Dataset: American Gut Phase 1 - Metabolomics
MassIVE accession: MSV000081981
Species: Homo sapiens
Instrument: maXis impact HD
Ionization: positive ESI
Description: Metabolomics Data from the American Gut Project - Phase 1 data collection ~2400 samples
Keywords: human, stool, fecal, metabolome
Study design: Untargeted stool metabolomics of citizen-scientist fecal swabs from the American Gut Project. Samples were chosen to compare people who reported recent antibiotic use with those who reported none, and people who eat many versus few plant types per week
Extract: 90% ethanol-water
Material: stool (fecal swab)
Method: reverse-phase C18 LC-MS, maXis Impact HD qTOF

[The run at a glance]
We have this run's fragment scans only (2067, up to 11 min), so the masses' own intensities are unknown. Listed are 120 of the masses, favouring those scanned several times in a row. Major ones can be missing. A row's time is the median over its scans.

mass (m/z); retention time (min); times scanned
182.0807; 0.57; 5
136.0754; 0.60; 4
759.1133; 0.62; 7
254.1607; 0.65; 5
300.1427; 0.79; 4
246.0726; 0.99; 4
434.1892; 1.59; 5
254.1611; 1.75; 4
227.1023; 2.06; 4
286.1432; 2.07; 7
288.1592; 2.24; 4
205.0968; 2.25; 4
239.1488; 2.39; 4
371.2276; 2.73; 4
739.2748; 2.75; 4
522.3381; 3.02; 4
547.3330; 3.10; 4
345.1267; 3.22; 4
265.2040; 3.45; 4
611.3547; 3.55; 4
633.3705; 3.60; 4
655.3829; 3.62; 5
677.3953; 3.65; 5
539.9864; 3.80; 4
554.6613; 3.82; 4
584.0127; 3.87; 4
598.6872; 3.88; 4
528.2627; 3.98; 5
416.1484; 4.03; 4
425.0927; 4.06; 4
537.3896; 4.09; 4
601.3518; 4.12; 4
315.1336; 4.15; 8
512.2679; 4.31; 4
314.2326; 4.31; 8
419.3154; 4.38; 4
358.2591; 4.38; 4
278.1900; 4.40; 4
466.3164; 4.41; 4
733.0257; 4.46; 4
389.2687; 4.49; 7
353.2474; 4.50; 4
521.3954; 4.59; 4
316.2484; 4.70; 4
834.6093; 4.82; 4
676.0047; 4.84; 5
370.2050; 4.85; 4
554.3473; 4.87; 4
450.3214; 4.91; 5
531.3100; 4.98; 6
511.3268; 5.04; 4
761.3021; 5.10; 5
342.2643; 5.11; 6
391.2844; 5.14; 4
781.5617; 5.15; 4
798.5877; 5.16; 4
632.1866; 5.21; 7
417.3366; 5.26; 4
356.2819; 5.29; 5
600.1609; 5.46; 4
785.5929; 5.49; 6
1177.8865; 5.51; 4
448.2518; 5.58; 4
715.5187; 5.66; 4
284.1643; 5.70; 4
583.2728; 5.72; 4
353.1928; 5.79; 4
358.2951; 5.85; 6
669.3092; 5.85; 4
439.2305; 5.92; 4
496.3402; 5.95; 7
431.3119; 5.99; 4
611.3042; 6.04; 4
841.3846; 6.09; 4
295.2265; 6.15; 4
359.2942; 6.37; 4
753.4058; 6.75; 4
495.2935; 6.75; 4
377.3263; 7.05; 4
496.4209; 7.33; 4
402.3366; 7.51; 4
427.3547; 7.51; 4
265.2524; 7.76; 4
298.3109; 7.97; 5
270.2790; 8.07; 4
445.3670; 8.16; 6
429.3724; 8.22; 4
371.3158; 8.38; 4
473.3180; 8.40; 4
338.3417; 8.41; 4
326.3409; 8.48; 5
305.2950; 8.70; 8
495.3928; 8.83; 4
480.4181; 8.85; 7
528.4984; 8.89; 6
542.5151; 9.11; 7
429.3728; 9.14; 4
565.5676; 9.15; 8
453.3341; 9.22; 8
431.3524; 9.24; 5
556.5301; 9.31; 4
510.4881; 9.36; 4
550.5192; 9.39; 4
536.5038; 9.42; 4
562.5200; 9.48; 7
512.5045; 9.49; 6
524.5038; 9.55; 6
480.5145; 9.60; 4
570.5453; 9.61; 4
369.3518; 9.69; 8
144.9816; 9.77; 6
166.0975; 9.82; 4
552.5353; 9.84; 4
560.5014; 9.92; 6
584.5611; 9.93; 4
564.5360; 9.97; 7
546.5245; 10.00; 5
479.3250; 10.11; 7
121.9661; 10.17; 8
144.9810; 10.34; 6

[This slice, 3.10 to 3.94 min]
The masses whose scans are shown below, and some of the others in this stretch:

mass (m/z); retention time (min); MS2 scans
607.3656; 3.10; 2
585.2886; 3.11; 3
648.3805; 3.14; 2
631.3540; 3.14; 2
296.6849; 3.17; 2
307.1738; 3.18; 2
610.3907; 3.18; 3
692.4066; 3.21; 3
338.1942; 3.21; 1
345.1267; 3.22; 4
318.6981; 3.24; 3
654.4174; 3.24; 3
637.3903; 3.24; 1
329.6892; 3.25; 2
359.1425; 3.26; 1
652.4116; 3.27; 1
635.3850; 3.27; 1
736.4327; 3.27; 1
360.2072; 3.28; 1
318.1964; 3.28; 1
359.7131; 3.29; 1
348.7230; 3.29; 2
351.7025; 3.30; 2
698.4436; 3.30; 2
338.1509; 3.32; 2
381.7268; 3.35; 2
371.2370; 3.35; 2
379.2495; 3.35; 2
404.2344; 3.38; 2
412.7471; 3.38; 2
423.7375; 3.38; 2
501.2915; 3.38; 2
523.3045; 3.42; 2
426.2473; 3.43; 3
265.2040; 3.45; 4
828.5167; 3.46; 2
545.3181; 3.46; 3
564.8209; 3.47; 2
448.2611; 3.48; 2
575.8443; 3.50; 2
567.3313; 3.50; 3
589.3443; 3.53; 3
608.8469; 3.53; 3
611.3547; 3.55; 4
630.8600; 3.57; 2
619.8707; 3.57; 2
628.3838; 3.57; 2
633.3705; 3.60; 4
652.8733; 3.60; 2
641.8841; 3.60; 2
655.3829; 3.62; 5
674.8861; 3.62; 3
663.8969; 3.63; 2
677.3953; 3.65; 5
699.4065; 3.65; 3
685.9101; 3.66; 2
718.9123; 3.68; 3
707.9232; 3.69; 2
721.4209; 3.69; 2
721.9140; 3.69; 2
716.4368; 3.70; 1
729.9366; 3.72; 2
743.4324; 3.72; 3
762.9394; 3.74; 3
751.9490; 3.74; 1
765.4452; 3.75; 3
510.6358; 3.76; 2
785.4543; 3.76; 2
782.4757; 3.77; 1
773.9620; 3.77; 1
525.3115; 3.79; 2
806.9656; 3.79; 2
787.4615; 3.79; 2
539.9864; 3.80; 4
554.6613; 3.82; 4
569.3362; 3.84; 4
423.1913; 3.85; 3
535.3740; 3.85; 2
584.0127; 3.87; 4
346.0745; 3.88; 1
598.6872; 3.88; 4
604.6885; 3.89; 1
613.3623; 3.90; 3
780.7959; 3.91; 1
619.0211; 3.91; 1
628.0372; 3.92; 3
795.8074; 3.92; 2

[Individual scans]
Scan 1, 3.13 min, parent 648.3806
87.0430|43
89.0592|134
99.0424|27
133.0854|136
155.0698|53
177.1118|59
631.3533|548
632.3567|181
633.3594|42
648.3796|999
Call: Likely formula C28H54O15 ([M+NH4]+, ion C28H58NO15+).
Possible structures for C28H54O15 [M+NH4]+ (probability):
- OCCOCCOCCOCCOCCOCCOC1COC2C(OCCOCCOCCOCCOCCO)COC12 (in silico), p=8%
- O=C(O)CCCCC(=O)OCCOCCOCCOCCOCCOCCOCCOCCOCCOCCOCCO, p=5%
- not listed, p=87%

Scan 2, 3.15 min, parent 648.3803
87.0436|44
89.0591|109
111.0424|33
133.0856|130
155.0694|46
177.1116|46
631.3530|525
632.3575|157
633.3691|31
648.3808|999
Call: Likely formula C28H54O15 ([M+NH4]+, ion C28H58NO15+).
Possible structures for C28H54O15 [M+NH4]+ (probability):
- OCCOCCOCCOCCOCCOCCOC1COC2C(OCCOCCOCCOCCOCCO)COC12 (in silico), p=8%
- O=C(O)CCCCC(=O)OCCOCCOCCOCCOCCOCCOCCOCCOCCOCCOCCO, p=5%
- not listed, p=87%

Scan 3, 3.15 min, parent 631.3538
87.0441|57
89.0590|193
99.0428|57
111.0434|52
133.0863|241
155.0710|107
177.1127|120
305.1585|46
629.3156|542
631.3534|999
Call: Appears at about the same time as scan 1, and the two masses fit one molecule, C28H54O15, as [M+NH4]+ there and [M+H]+ here. The ion is then C28H55O15+.

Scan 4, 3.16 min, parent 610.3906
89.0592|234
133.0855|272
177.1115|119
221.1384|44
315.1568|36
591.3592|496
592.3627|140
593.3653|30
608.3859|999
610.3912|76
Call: By mass alone: 133.0855 C6H13O3+, 89.0592 C4H9O2+. Possible markers: 133.0855 (polyethylene glycol unit), 89.0592 (polyethylene glycol unit). No formula scored well. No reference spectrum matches.

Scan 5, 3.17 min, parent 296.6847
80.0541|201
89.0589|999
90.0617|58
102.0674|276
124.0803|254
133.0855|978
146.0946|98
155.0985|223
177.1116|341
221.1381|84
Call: By mass alone: 89.0589 C4H9O2+. Possible markers: 89.0589 (polyethylene glycol unit). No formula scored well. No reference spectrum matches.

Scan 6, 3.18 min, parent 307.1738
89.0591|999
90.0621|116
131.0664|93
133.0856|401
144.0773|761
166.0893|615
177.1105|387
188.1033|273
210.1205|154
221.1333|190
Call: By mass alone: 133.0856 C6H13O3+, 89.0591 C4H9O2+. Possible markers: 133.0856 (polyethylene glycol unit), 89.0591 (polyethylene glycol unit). No formula scored well. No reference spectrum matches.

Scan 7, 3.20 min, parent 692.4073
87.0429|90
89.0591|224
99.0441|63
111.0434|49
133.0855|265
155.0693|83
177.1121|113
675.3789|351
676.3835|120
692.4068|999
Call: Likely formula C30H58O16 ([M+NH4]+, ion C30H62NO16+).
Possible structures for C30H58O16 [M+NH4]+ (probability):
- OCCOCCOCCOCCOCCOCCOC1COC2C(OCCOCCOCCOCCOCCOCCO)COC12 (in silico), p=8%
- O=C(O)CCCCC(=O)OCCOCCOCCOCCOCCOCCOCCOCCOCCOCCOCCOCCO, p=4%
- O=C(CCCCC(=O)OCCOCCOCCOCCOCCOCCO)OCCOCCOCCOCCOCCOCCO (in silico), p=3%
- not listed, p=85%

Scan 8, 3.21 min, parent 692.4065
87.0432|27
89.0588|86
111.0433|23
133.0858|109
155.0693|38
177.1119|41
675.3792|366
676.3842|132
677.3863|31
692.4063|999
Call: Fragment formulas: 675.3792 C30H59O16+, 133.0858 C6H13O3+, 89.0588 C4H9O2+. Likely formula C30H58O16 ([M+NH4]+, ion C30H62NO16+).
Possible structures for C30H58O16 [M+NH4]+ (probability):
- OCCOCCOCCOCCOCCOCCOC1COC2C(OCCOCCOCCOCCOCCOCCO)COC12 (in silico), p=8%
- O=C(O)CCCCC(=O)OCCOCCOCCOCCOCCOCCOCCOCCOCCOCCOCCOCCO, p=4%
- O=C(CCCCC(=O)OCCOCCOCCOCCOCCOCCO)OCCOCCOCCOCCOCCOCCO (in silico), p=3%
- not listed, p=85%

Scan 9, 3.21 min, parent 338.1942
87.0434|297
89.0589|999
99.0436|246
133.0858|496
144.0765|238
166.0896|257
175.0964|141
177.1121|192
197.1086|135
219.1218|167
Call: By mass alone: 144.0765 C5H10N3O2+, 133.0858 C6H13O3+, 99.0436 C5H7O2+, 89.0589 C4H9O2+, 87.0434 C4H7O2+. Possible markers: 133.0858 (polyethylene glycol unit), 89.0589 (polyethylene glycol unit). No formula scored well. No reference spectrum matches.

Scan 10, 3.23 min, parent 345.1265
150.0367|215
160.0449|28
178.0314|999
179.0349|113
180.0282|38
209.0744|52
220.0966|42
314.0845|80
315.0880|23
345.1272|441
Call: [M+H]+ of C18H20N2O3S, probably CNCCN1C(=O)C(O)C(c2ccc(O)cc2)Sc2ccccc21. Likely class: Benzothiazepines.
Possible structures for C18H20N2O3S [M+H]+ (probability):
- CNCCN1C(=O)C(O)C(c2ccc(O)cc2)Sc2ccccc21, p=78%
- not listed, p=22%

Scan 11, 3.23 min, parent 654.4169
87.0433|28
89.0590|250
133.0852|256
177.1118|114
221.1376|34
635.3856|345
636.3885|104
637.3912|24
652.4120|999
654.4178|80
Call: [M+NH4]+ of C28H58O15, probably HO-PEG14-OH, OCCOCCOCCOCCOCCOCCOCCOCCOCCOCCOCCOCCOCCOCCO. Likely class: Organooxygen compounds. What was isolated is the M+2 isotope of that ion.

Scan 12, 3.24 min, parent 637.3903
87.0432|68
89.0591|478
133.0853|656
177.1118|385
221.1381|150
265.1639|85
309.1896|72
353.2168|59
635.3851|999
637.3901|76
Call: By mass alone: 133.0853 C6H13O3+, 89.0591 C4H9O2+, 87.0432 C4H7O2+. Possible markers: 133.0853 (polyethylene glycol unit), 89.0591 (polyethylene glycol unit). No formula scored well. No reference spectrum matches.

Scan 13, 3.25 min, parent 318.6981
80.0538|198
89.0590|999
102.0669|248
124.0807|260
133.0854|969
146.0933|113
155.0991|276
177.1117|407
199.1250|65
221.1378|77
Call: By mass alone: 89.0590 C4H9O2+. Possible markers: 89.0590 (polyethylene glycol unit). No formula scored well. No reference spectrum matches.

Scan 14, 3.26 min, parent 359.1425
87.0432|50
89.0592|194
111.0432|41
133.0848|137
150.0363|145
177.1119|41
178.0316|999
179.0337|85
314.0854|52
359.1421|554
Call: [M+H]+ of C19H22N2O3S; best candidate, uncertain: Deacetyl-O-demethyldiltiazem, CN(C)CCN1C(=O)C(O)C(c2ccc(O)cc2)Sc2ccccc21. Likely class: Benzothiazepines.
Possible structures for C19H22N2O3S [M+H]+ (probability):
- Deacetyl-O-demethyldiltiazem, CN(C)CCN1C(=O)C(O)C(c2ccc(O)cc2)Sc2ccccc21, p=68%
- not listed, p=32%

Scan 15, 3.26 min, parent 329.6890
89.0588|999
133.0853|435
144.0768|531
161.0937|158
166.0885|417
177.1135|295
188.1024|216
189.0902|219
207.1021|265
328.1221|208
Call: By mass alone: 89.0588 C4H9O2+. Possible markers: 89.0588 (polyethylene glycol unit). No formula scored well. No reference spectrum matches.

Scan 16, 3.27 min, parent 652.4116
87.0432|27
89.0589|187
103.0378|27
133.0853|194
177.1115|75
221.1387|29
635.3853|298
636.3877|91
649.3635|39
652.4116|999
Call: [M+NH4]+ of C28H58O15, probably HO-PEG14-OH, OCCOCCOCCOCCOCCOCCOCCOCCOCCOCCOCCOCCOCCOCCO. Likely class: Organooxygen compounds.
Possible structures for C28H58O15 [M+NH4]+ (probability):
- HO-PEG14-OH, OCCOCCOCCOCCOCCOCCOCCOCCOCCOCCOCCOCCOCCOCCO, p=84%
- not listed, p=16%

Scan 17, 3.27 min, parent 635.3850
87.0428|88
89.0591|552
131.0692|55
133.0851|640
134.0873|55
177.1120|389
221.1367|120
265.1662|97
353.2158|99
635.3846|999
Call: Elutes with scan 16, and together they fit one molecule, C28H58O15, as [M+NH4]+ there and [M+H]+ here. Assigned product ions: 177.1120 C8H17O4+, 133.0851 C6H13O3+, 89.0591 C4H9O2+. [M+H]+ of C28H58O15; best candidate, uncertain: HO-PEG14-OH, OCCOCCOCCOCCOCCOCCOCCOCCOCCOCCOCCOCCOCCOCCO. Likely class: Organooxygen compounds.
Possible structures for C28H58O15 [M+H]+ (probability):
- HO-PEG14-OH, OCCOCCOCCOCCOCCOCCOCCOCCOCCOCCOCCOCCOCCOCCO, p=68%
- not listed, p=32%

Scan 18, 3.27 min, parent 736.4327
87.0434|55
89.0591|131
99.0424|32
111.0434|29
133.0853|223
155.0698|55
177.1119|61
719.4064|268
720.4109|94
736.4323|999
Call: Fragments: 133.0853 C6H13O3+, 89.0591 C4H9O2+. Ion formula probably C32H66NO17+.

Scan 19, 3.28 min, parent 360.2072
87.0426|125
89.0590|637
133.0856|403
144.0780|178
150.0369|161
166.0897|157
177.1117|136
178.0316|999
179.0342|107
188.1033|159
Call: By mass alone: 133.0856 C6H13O3+, 89.0590 C4H9O2+. Possible markers: 133.0856 (polyethylene glycol unit), 89.0590 (polyethylene glycol unit). No formula scored well. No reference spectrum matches.

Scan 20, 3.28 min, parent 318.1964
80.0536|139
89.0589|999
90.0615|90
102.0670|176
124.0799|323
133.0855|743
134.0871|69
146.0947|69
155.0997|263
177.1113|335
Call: By mass alone: 89.0589 C4H9O2+. Possible markers: 89.0589 (polyethylene glycol unit). No formula scored well. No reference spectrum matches.

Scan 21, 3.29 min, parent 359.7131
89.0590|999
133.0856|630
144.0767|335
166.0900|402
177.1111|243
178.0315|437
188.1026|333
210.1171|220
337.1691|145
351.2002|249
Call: By mass alone: 133.0856 C6H13O3+, 89.0590 C4H9O2+. Possible markers: 133.0856 (polyethylene glycol unit), 89.0590 (polyethylene glycol unit). No formula scored well. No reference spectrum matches.

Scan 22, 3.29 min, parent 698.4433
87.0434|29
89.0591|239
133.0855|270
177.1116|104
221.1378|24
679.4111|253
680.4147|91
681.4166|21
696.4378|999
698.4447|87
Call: By mass alone: 133.0855 C6H13O3+, 89.0591 C4H9O2+. Possible markers: 133.0855 (polyethylene glycol unit), 89.0591 (polyethylene glycol unit). No formula scored well. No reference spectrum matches.

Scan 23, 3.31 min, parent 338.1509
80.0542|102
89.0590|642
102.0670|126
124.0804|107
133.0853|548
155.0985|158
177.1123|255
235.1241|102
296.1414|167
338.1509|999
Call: Likely formula C16H20FN3O4 ([M+H]+, ion C16H21FN3O4+).

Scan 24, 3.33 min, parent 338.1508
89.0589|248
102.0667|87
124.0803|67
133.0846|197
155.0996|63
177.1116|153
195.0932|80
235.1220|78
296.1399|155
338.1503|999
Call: Likely formula C16H20FN3O4 ([M+H]+, ion C16H21FN3O4+).

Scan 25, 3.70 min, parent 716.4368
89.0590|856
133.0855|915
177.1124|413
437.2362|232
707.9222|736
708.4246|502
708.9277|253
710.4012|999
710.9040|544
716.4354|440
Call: By mass alone: 133.0855 C6H13O3+, 89.0590 C4H9O2+. Possible markers: 133.0855 (polyethylene glycol unit), 89.0590 (polyethylene glycol unit). No formula scored well. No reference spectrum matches.

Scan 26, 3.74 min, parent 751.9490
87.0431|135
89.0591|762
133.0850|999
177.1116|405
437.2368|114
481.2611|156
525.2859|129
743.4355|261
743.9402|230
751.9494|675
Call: By mass alone: 89.0591 C4H9O2+. Possible markers: 89.0591 (polyethylene glycol unit). No formula scored well. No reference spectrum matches.

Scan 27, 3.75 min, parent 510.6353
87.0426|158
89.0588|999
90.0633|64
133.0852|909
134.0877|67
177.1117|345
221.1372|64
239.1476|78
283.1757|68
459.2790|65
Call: By mass alone: 133.0852 C6H13O3+, 89.0588 C4H9O2+. Possible markers: 133.0852 (polyethylene glycol unit), 89.0588 (polyethylene glycol unit). No formula scored well. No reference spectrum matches.

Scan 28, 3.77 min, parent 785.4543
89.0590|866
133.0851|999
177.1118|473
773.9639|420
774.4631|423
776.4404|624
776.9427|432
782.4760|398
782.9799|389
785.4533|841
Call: By mass alone: 133.0851 C6H13O3+, 89.0590 C4H9O2+. Possible markers: 133.0851 (polyethylene glycol unit), 89.0590 (polyethylene glycol unit). No formula scored well. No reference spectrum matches.

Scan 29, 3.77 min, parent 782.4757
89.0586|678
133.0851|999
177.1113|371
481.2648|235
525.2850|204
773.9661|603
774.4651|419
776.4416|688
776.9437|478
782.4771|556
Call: By mass alone: 133.0851 C6H13O3+. Possible markers: 133.0851 (polyethylene glycol unit). No formula scored well. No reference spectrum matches.

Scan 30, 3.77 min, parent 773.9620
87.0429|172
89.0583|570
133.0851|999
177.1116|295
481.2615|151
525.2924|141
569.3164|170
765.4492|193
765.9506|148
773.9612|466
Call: By mass alone: 133.0851 C6H13O3+. Possible markers: 133.0851 (polyethylene glycol unit). No formula scored well. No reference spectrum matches.

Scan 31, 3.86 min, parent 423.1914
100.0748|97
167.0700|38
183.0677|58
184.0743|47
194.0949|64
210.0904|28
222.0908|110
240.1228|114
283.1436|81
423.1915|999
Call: Assigned product ions: 283.1436 C17H19N2O2+, 240.1228 C12H18NO4+, 222.0908 C15H12NO+, 100.0748 C5H10NO+. Formula only (level 4): C24H26N2O5, [M+H]+.

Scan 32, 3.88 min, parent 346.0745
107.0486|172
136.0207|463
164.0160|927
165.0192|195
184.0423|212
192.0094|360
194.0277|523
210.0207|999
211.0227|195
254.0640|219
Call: [M+H]+ of C17H15NO5S; best candidate, uncertain: O=C(O)CN1C(=O)C(O)C(c2ccc(O)cc2)Sc2ccccc21. Likely class: Benzothiazepines.
Possible structures for C17H15NO5S [M+H]+ (probability):
- O=C(O)CN1C(=O)C(O)C(c2ccc(O)cc2)Sc2ccccc21, p=65%
- not listed, p=35%

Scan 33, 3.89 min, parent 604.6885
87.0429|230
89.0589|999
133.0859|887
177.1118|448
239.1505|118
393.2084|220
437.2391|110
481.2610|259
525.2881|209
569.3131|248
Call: By mass alone: 133.0859 C6H13O3+, 89.0589 C4H9O2+. Possible markers: 133.0859 (polyethylene glycol unit), 89.0589 (polyethylene glycol unit). No formula scored well. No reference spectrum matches.

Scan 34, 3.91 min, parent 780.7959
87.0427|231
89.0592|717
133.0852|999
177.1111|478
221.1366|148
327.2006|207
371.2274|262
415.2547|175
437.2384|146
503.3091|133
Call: By mass alone: 133.0852 C6H13O3+, 89.0592 C4H9O2+. Possible markers: 133.0852 (polyethylene glycol unit), 89.0592 (polyethylene glycol unit). No formula scored well. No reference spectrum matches.

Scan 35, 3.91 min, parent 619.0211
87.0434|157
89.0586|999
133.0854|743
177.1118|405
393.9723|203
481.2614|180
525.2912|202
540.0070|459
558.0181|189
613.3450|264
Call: By mass alone: 133.0854 C6H13O3+, 87.0434 C4H7O2+. Possible markers: 133.0854 (polyethylene glycol unit). No formula scored well. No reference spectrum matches.

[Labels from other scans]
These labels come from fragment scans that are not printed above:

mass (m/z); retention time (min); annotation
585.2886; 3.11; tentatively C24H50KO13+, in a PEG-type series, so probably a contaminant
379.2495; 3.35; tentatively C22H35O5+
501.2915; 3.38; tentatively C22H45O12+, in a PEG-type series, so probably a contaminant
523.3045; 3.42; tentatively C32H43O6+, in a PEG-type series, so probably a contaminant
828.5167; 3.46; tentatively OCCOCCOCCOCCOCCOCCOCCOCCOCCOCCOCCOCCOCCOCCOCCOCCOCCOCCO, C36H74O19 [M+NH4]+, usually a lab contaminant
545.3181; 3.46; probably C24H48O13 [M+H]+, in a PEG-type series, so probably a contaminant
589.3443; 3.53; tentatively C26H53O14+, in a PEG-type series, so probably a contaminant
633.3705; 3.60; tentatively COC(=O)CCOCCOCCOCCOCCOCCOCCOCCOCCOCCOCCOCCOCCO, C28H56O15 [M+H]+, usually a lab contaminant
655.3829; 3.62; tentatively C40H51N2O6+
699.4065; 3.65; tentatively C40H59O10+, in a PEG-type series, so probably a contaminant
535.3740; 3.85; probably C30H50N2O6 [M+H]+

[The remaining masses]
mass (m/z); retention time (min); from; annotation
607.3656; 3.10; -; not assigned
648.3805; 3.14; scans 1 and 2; probably C28H54O15 [M+NH4]+, in a PEG-type series, so probably a contaminant
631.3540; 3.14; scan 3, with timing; probably [M+H]+ of the molecule that gives 648.3805 (C28H54O15), in a PEG-type series, so probably a contaminant
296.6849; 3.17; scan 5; not assigned
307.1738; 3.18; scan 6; not assigned
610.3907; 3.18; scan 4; not assigned
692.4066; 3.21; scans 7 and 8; probably C30H58O16 [M+NH4]+, in a PEG-type series, so probably a contaminant
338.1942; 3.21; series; probably a PEG-type polymer or detergent, one of a series with steps of C2H4O
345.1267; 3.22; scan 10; likely CNCCN1C(=O)C(O)C(c2ccc(O)cc2)Sc2ccccc21, C18H20N2O3S [M+H]+
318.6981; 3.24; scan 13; not assigned
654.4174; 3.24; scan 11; perhaps an isotope peak of C28H62NO15+
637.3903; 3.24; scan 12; not assigned
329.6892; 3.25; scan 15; not assigned
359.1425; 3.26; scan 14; tentatively Deacetyl-O-demethyldiltiazem, C19H22N2O3S [M+H]+
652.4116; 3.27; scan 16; likely HO-PEG14-OH, C28H58O15 [M+NH4]+, usually a lab contaminant
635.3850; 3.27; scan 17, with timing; probably [M+H]+ of the molecule that gives 652.4116 (likely HO-PEG14-OH), usually a lab contaminant
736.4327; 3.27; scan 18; tentatively C32H66NO17+, in a PEG-type series, so probably a contaminant
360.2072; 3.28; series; probably a PEG-type polymer or detergent, one of a series with steps of C2H4O
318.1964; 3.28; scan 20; not assigned
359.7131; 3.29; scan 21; not assigned
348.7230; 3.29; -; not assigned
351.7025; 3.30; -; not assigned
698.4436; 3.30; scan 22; not assigned
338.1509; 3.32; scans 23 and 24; probably C16H20FN3O4 [M+H]+
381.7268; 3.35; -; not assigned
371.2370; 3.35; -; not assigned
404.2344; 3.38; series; probably a PEG-type polymer or detergent, one of a series with steps of C2H4O
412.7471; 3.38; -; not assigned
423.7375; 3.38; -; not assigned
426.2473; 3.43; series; probably a PEG-type polymer or detergent, one of a series with steps of C2H4O
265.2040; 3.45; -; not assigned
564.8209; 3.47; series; probably a PEG-type polymer or detergent, one of a series with steps of C2H4O
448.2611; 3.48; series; probably a PEG-type polymer or detergent, one of a series with steps of C2H4O
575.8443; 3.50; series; probably a PEG-type polymer or detergent, one of a series with steps of C2H4O
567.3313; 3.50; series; probably a PEG-type polymer or detergent, one of a series with steps of C2H4O
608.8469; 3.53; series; probably a PEG-type polymer or detergent, one of a series with steps of C2H4O
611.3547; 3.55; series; probably a PEG-type polymer or detergent, one of a series with steps of C2H4O
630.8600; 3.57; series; probably a PEG-type polymer or detergent, one of a series with steps of C2H4O
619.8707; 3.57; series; probably a PEG-type polymer or detergent, one of a series with steps of C2H4O
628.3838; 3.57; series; probably a PEG-type polymer or detergent, one of a series with steps of C2H4O
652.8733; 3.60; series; probably a PEG-type polymer or detergent, one of a series with steps of C2H4O
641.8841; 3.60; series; probably a PEG-type polymer or detergent, one of a series with steps of C2H4O
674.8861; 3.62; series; probably a PEG-type polymer or detergent, one of a series with steps of C2H4O
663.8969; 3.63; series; probably a PEG-type polymer or detergent, one of a series with steps of C2H4O
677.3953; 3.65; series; probably a PEG-type polymer or detergent, one of a series with steps of C2H4O
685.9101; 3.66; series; probably a PEG-type polymer or detergent, one of a series with steps of C2H4O
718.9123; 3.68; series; probably a PEG-type polymer or detergent, one of a series with steps of C2H4O
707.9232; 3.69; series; probably a PEG-type polymer or detergent, one of a series with steps of C2H4O
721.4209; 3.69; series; probably a PEG-type polymer or detergent, one of a series with steps of C2H4O
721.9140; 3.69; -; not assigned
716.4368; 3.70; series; probably a PEG-type polymer or detergent, one of a series with steps of C2H4O
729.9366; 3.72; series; probably a PEG-type polymer or detergent, one of a series with steps of C2H4O
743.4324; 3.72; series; probably a PEG-type polymer or detergent, one of a series with steps of C2H4O
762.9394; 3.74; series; probably a PEG-type polymer or detergent, one of a series with steps of C2H4O
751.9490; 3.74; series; probably a PEG-type polymer or detergent, one of a series with steps of C2H4O
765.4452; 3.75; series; probably a PEG-type polymer or detergent, one of a series with steps of C2H4O
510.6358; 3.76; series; probably a PEG-type polymer or detergent, one of a series with steps of C2H4O
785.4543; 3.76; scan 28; not assigned
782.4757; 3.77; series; probably a PEG-type polymer or detergent, one of a series with steps of C2H4O
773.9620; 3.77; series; probably a PEG-type polymer or detergent, one of a series with steps of C2H4O
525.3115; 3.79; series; probably a PEG-type polymer or detergent, one of a series with steps of C2H4O
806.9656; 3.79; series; probably a PEG-type polymer or detergent, one of a series with steps of C2H4O
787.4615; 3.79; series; probably a PEG-type polymer or detergent, one of a series with steps of C2H4O
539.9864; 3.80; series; probably a PEG-type polymer or detergent, one of a series with steps of C2H4O
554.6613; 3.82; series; probably a PEG-type polymer or detergent, one of a series with steps of C2H4O
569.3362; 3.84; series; probably a PEG-type polymer or detergent, one of a series with steps of C2H4O
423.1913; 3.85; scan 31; probably C24H26N2O5 [M+H]+
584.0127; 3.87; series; probably a PEG-type polymer or detergent, one of a series with steps of C2H4O
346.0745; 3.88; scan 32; tentatively O=C(O)CN1C(=O)C(O)C(c2ccc(O)cc2)Sc2ccccc21, C17H15NO5S [M+H]+
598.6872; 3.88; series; probably a PEG-type polymer or detergent, one of a series with steps of C2H4O
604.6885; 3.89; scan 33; not assigned
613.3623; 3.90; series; probably a PEG-type polymer or detergent, one of a series with steps of C2H4O
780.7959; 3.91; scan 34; not assigned
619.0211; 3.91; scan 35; not assigned
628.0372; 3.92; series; probably a PEG-type polymer or detergent, one of a series with steps of C2H4O
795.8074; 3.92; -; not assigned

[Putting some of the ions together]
- At 3.14 min, 2 masses probably come from one molecule, C28H54O15, in a PEG-type series, so probably a contaminant: 648.3805 [M+NH4]+ and 631.3540 [M+H]+.
- At 3.27 min, 2 masses probably come from one molecule, likely HO-PEG14-OH (C28H58O15), usually a lab contaminant: 652.4116 [M+NH4]+ and 635.3850 [M+H]+.